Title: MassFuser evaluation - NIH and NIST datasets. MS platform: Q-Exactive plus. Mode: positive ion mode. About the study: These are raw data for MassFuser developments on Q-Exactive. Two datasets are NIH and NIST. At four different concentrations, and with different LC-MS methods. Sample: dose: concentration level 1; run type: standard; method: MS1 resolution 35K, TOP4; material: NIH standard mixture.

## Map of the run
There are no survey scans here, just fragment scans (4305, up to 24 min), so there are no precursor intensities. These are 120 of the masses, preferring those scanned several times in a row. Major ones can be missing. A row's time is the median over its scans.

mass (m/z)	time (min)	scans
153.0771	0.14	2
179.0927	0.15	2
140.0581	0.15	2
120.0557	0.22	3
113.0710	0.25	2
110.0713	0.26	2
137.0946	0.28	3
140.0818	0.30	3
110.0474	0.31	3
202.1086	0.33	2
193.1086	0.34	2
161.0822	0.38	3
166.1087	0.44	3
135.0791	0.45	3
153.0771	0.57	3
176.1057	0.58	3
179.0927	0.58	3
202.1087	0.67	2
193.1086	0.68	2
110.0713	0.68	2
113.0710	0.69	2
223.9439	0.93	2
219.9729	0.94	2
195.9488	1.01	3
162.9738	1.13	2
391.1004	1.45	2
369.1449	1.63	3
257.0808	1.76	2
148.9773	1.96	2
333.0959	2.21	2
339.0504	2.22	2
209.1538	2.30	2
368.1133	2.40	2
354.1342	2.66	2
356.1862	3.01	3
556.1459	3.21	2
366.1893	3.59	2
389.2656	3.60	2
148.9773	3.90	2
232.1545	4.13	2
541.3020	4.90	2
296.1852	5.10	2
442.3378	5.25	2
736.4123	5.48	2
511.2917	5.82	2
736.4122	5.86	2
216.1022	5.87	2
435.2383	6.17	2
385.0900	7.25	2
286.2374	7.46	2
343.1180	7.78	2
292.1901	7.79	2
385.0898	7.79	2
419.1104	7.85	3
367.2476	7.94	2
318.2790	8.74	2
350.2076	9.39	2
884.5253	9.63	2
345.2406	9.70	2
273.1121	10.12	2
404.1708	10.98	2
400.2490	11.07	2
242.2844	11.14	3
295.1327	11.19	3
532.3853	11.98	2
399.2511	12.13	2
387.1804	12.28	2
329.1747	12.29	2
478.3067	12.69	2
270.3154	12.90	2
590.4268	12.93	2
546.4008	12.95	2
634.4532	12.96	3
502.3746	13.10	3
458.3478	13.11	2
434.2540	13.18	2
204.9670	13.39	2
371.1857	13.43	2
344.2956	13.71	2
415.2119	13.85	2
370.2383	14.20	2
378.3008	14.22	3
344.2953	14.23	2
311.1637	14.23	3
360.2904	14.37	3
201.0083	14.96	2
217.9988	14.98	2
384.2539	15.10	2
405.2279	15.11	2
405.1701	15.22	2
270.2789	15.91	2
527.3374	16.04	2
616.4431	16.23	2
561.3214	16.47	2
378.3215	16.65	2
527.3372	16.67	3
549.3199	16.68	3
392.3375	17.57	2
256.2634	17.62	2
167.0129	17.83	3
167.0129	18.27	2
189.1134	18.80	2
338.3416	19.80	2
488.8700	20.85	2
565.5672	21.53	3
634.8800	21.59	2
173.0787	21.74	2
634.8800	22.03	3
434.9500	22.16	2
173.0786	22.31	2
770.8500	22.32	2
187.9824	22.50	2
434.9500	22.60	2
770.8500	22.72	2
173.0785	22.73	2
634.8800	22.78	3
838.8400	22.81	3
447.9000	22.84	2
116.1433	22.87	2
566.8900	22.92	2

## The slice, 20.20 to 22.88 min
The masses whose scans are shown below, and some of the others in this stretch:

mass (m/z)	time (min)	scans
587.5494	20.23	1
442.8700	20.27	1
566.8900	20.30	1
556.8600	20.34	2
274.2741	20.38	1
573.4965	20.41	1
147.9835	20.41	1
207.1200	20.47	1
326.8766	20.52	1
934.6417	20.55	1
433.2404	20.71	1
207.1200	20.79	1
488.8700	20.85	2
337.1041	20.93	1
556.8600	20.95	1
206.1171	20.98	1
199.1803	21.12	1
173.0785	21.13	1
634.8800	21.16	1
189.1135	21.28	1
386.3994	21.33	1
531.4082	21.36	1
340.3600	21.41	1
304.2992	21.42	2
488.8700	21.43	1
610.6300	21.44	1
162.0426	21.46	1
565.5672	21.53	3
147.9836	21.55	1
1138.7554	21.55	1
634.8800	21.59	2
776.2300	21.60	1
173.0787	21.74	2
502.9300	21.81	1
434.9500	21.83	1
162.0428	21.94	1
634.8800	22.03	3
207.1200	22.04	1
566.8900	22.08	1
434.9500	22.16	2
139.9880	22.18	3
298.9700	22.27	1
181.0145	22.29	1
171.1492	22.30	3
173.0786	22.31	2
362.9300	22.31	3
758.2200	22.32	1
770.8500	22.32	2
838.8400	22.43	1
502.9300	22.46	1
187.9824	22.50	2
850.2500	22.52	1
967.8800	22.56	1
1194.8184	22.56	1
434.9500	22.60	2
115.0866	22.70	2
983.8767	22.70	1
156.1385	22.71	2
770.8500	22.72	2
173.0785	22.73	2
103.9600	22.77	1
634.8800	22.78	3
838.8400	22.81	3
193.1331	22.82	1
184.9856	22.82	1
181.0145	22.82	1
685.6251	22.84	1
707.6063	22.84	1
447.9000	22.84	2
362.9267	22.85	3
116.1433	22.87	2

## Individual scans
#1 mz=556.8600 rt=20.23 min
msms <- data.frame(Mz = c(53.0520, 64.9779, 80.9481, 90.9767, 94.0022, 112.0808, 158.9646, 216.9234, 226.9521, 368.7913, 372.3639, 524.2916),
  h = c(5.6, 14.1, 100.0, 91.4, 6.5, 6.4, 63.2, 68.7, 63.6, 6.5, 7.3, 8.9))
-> Reads as inorganic or metal-containing ion.

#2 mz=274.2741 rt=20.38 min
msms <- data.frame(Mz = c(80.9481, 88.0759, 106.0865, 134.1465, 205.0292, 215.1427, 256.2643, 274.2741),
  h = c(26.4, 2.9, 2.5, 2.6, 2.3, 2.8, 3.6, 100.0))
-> Ion formula C16H36NO2+; adduct and structure open.

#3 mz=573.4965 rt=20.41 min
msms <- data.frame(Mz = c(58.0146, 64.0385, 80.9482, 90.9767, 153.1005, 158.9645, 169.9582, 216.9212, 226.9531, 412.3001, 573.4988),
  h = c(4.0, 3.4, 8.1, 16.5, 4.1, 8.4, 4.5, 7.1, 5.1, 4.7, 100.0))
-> Ion formula probably C34H66N2NaO3+. This ion alone may not settle the call.

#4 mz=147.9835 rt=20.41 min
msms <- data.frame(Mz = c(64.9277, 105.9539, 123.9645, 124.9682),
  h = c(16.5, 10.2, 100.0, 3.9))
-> Reads as inorganic or metal-containing ion.

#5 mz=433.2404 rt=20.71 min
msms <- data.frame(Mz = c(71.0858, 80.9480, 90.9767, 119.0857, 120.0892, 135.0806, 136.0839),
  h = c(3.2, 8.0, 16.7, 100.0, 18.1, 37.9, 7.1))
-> By mass alone: 135.0806 C9H11O+, 119.0857 C9H11+.

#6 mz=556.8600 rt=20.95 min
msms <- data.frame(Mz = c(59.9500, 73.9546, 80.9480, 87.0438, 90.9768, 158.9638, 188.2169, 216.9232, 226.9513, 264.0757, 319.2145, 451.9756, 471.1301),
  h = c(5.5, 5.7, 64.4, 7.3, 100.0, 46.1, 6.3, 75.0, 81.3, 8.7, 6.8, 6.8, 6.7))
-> Reads as inorganic or metal-containing ion.

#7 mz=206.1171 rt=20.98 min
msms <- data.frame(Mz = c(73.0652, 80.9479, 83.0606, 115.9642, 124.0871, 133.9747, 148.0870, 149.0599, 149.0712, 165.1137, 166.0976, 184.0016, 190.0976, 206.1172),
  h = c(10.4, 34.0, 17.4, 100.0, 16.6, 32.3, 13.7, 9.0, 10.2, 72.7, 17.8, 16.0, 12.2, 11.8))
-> By mass alone: 166.0976 C8H12N3O+, 165.1137 C8H13N4+, 148.0870 C8H10N3+, 83.0606 C4H7N2+, 73.0652 C4H9O+.

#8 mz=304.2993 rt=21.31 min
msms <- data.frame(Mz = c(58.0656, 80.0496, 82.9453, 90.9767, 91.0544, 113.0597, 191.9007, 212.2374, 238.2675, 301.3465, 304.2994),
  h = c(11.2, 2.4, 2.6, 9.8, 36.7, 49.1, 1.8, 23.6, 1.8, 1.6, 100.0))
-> [M]+ of C21H38N: Benzododecinium, CCCCCCCCCCCC[N+](C)(C)Cc1ccccc1, or an isomer much like it. Class: Benzene and substituted derivatives.
Assigned peaks:
- 58.0656 = C3H8N+
- 80.0496 = C5H6N+
- 91.0544 = C7H7+
- 212.2374 = C14H30N+ (C7H8 lost)
- 304.2994 = C21H38N+ precursor

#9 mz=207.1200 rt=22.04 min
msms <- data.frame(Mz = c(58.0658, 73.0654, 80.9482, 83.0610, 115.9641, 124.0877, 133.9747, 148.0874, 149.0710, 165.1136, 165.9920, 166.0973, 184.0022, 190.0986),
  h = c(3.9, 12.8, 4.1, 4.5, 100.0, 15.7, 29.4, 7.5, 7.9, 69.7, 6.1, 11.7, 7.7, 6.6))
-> Unassigned.

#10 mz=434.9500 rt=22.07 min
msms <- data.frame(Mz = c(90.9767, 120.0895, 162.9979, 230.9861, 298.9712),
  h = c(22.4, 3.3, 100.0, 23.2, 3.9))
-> Reads as inorganic or metal-containing ion.

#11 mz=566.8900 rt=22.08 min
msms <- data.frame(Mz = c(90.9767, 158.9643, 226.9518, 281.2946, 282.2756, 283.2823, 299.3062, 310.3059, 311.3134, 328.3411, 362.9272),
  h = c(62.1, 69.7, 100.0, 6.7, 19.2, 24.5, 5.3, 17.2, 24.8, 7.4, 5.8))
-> Reads as salt cluster ion.

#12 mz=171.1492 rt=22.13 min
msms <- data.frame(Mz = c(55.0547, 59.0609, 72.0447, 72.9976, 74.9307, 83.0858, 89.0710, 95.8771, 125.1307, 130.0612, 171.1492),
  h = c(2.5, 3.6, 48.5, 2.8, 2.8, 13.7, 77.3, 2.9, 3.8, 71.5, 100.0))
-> Ion C9H19N2O+, likely [M+H]+ of C9H18N2O; structure open.
Structure candidates for C9H18N2O [M+H]+, most likely first:
- 3-amino-N-cyclohexylpropanamide, NCCC(=O)NC1CCCCC1 (0.21)
- 3-amino-N-(1-methylcyclopentyl)propanamide, CC1(NC(=O)CCN)CCCC1 (0.05)
- 2-amino-N-cyclohexylpropanamide, CC(N)C(=O)NC1CCCCC1 (0.03)
- 3-Cyclohexyl-1,1-dimethylurea, CN(C)C(=O)NC1CCCCC1 (0.03)
- none of these (0.68)
Assigned peaks:
- 59.0609 = C2H7N2+
- 72.0447 = C3H6NO+ (C6H13N lost)
- 83.0858 = C6H11+ (C3H8N2O lost)
- 89.0710 = C3H9N2O+ (C6H10 lost)
- 171.1492 = C9H19N2O+ precursor

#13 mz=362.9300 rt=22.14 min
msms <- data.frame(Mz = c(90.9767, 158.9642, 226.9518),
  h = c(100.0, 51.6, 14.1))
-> Reads as salt cluster ion.

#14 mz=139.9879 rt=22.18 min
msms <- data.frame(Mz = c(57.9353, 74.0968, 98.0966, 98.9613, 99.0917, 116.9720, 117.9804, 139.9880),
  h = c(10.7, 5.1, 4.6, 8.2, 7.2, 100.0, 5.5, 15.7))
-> Likely nickel adduct ion: NiC4H6N2+.

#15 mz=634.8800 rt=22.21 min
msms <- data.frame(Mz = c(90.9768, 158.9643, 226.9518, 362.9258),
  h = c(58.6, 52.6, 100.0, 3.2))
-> Reads as salt cluster ion.

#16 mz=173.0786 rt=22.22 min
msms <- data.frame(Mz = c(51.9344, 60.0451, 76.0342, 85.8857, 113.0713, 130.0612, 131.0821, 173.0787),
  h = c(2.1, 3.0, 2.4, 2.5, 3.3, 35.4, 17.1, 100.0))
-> By mass alone: 131.0821 C5H11N2O2+, 113.0713 C5H9N2O+.

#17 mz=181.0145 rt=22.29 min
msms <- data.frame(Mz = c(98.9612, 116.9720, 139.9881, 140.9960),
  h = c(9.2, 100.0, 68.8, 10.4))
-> Reads as inorganic or metal-containing ion.

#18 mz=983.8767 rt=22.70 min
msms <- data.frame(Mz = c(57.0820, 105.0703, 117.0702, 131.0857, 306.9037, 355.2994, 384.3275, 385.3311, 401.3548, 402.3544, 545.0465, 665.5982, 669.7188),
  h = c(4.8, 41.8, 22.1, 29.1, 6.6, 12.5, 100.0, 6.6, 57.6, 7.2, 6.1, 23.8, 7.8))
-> By mass alone: 131.0857 C10H11+, 117.0702 C9H9+, 105.0703 C8H9+.

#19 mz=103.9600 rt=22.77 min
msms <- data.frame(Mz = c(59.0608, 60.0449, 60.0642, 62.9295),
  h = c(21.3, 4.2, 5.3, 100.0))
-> Reads as inorganic or metal-containing ion. A better scan would help confirm this.

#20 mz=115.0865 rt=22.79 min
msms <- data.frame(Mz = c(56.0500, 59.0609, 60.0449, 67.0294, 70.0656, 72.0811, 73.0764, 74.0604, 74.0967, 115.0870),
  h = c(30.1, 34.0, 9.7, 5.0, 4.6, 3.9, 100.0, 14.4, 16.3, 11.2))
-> Ion C5H11N2O+, likely [M+H]+ of C5H10N2O; structure open.
Structure candidates for C5H10N2O [M+H]+, most likely first:
- N-(1-aminopropylidene)acetamide, CCC(N)=NC(C)=O (0.12)
- N-ethanimidoyl-N-methylacetamide, CC(=N)N(C)C(C)=O (0.05)
- none of these (0.83)
Assigned peaks:
- 56.0500 = C3H6N+ (C2H5NO lost)
- 59.0609 = C2H7N2+ (C3H4O lost)
- 60.0449 = C2H6NO+ (C3H5N lost)
- 67.0294 = C3H3N2+
- 70.0656 = C4H8N+ (CH3NO lost)
- 73.0764 = C3H9N2+ (C2H2O lost)
- 74.0604 = C3H8NO+ (C2H3N lost)
- 115.0870 = C5H11N2O+ precursor

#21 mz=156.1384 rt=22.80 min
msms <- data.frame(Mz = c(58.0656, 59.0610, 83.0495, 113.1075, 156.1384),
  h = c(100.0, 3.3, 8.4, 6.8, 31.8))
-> [M+H]+ of C9H17NO; a weak lead is Triacetonamine, CC1(C)CC(=O)CC(C)(C)N1 or something close to it. Class: Piperidines.
Structure candidates for C9H17NO [M+H]+, most likely first:
- Triacetonamine, CC1(C)CC(=O)CC(C)(C)N1 (0.42)
- none of these (0.58)
Assigned peaks:
- 58.0656 = C3H8N+ (C6H10O lost)
- 83.0495 = C5H7O+ (C4H11N lost)
- 156.1384 = C9H18NO+ precursor

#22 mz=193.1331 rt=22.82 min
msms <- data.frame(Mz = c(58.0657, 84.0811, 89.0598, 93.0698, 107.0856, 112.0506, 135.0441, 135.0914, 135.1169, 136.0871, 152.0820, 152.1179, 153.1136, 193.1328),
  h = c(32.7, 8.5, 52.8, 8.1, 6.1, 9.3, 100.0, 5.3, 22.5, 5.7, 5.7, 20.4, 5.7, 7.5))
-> By mass alone: 153.1136 C7H13N4+, 152.1179 C8H14N3+, 136.0871 C7H10N3+, 135.1169 C10H15+, 135.0914 C8H11N2+, 107.0856 C8H11+, 93.0698 C7H9+, 84.0811 C5H10N+, 58.0657 C3H8N+.

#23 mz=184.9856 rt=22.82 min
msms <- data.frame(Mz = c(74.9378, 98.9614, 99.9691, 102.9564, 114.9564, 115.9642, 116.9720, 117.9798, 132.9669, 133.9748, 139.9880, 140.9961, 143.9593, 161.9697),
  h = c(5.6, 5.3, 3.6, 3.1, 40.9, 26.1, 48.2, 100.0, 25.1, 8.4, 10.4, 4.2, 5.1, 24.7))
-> Reads as inorganic or metal-containing ion.

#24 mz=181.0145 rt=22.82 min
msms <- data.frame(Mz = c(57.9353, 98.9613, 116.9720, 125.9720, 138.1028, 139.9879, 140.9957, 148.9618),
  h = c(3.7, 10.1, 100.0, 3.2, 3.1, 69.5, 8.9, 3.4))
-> Reads as inorganic or metal-containing ion.

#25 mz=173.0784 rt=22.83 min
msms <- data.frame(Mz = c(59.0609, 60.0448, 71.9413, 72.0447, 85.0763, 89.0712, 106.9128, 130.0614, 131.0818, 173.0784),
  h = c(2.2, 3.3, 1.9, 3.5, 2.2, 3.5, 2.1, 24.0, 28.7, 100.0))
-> By mass alone: 131.0818 C5H11N2O2+.

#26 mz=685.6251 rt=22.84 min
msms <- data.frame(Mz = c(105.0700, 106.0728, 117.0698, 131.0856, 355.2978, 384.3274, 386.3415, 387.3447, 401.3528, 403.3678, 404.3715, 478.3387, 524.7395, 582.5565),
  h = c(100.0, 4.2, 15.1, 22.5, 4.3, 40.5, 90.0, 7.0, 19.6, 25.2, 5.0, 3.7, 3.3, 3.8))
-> Ion C44H81N2O3+, likely [M+H]+ of C44H80N2O3; structure open. Class: Fatty Acyls.
Assigned peaks:
- 105.0700 = C8H9+
- 117.0698 = C9H9+
- 131.0856 = C10H11+
- 384.3274 = C26H42NO+
- 386.3415 = C26H44NO+
- 401.3528 = C26H45N2O+
- 403.3678 = C26H47N2O+

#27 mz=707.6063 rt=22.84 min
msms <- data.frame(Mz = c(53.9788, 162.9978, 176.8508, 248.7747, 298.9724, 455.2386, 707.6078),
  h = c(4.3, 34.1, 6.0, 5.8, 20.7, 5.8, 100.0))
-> Elutes with scan 26, and the two masses fit one molecule, C44H80N2O3, as [M+H]+ there and [M+Na]+ here. That would make the ion C44H80N2NaO3+.

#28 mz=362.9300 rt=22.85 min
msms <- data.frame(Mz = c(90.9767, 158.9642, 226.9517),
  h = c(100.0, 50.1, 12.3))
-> Reads as salt cluster ion.

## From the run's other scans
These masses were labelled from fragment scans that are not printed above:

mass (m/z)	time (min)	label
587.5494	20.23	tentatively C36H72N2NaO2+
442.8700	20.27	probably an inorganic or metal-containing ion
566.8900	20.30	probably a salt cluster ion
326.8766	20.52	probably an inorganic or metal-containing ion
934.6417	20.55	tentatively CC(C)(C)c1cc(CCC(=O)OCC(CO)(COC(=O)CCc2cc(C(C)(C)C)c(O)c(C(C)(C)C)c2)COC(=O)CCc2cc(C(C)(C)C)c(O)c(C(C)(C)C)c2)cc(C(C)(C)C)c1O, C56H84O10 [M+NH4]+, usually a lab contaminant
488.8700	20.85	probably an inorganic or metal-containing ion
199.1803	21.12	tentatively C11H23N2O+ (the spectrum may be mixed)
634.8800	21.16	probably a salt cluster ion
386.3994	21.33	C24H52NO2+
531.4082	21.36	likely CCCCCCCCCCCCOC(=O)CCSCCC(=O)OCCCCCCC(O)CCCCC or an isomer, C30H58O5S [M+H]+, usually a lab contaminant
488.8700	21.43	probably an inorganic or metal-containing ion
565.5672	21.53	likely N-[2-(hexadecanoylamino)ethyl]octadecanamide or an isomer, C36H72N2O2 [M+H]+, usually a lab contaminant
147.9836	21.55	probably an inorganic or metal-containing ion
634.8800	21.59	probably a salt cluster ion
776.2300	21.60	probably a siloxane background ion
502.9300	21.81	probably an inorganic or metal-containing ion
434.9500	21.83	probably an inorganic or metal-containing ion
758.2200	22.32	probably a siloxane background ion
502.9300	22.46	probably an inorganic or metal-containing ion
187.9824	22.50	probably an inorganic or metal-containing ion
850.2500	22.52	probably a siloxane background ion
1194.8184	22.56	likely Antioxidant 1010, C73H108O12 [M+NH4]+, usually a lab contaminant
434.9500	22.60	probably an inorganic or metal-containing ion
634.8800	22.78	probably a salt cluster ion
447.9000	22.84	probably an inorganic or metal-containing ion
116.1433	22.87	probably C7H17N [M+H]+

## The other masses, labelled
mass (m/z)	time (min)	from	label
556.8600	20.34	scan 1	probably an inorganic or metal-containing ion
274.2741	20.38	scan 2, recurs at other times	probably C16H36NO2+ (perhaps background, or a peak's tail)
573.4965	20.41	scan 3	tentatively C34H66N2NaO3+
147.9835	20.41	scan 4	probably an inorganic or metal-containing ion
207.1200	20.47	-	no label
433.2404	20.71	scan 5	no label
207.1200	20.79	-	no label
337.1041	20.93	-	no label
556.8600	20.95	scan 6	probably an inorganic or metal-containing ion
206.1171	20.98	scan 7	no label
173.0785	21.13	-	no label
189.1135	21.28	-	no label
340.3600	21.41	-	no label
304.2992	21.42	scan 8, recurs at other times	Benzododecinium or an isomer, C21H38N [M]+, usually a lab contaminant (perhaps background, or a peak's tail)
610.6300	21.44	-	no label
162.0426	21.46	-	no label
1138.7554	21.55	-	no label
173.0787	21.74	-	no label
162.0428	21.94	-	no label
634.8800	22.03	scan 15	probably a salt cluster ion
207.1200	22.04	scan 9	no label
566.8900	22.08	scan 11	probably a salt cluster ion
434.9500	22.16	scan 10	probably an inorganic or metal-containing ion
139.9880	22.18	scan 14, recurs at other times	probably a nickel adduct ion (perhaps background, or a peak's tail)
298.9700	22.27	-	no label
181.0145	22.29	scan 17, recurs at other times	probably an inorganic or metal-containing ion (perhaps background, or a peak's tail)
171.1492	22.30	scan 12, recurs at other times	probably C9H18N2O [M+H]+ (perhaps background, or a peak's tail)
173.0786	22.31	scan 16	no label
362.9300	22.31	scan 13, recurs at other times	probably a salt cluster ion (perhaps background, or a peak's tail)
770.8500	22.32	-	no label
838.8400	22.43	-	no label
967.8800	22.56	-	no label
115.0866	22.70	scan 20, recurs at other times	probably C5H10N2O [M+H]+ (perhaps background, or a peak's tail)
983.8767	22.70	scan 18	no label
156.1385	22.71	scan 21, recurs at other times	tentatively Triacetonamine or an isomer, C9H17NO [M+H]+, usually a lab contaminant (perhaps background, or a peak's tail)
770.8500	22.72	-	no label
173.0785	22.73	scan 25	no label
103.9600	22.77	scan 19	probably an inorganic or metal-containing ion
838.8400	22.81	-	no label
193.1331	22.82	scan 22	no label
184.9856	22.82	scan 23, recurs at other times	probably an inorganic or metal-containing ion (perhaps background, or a peak's tail)
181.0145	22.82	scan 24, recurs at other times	probably an inorganic or metal-containing ion (perhaps background, or a peak's tail)
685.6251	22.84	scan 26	probably C44H80N2O3 [M+H]+
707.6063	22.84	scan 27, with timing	probably [M+Na]+ of the molecule that gives 685.6251 (C44H80N2O3)
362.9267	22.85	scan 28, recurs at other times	probably a salt cluster ion (perhaps background, or a peak's tail)

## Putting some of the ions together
- At 22.84 min, 2 masses probably come from one molecule, C44H80N2O3: 685.6251 [M+H]+ and 707.6063 [M+Na]+.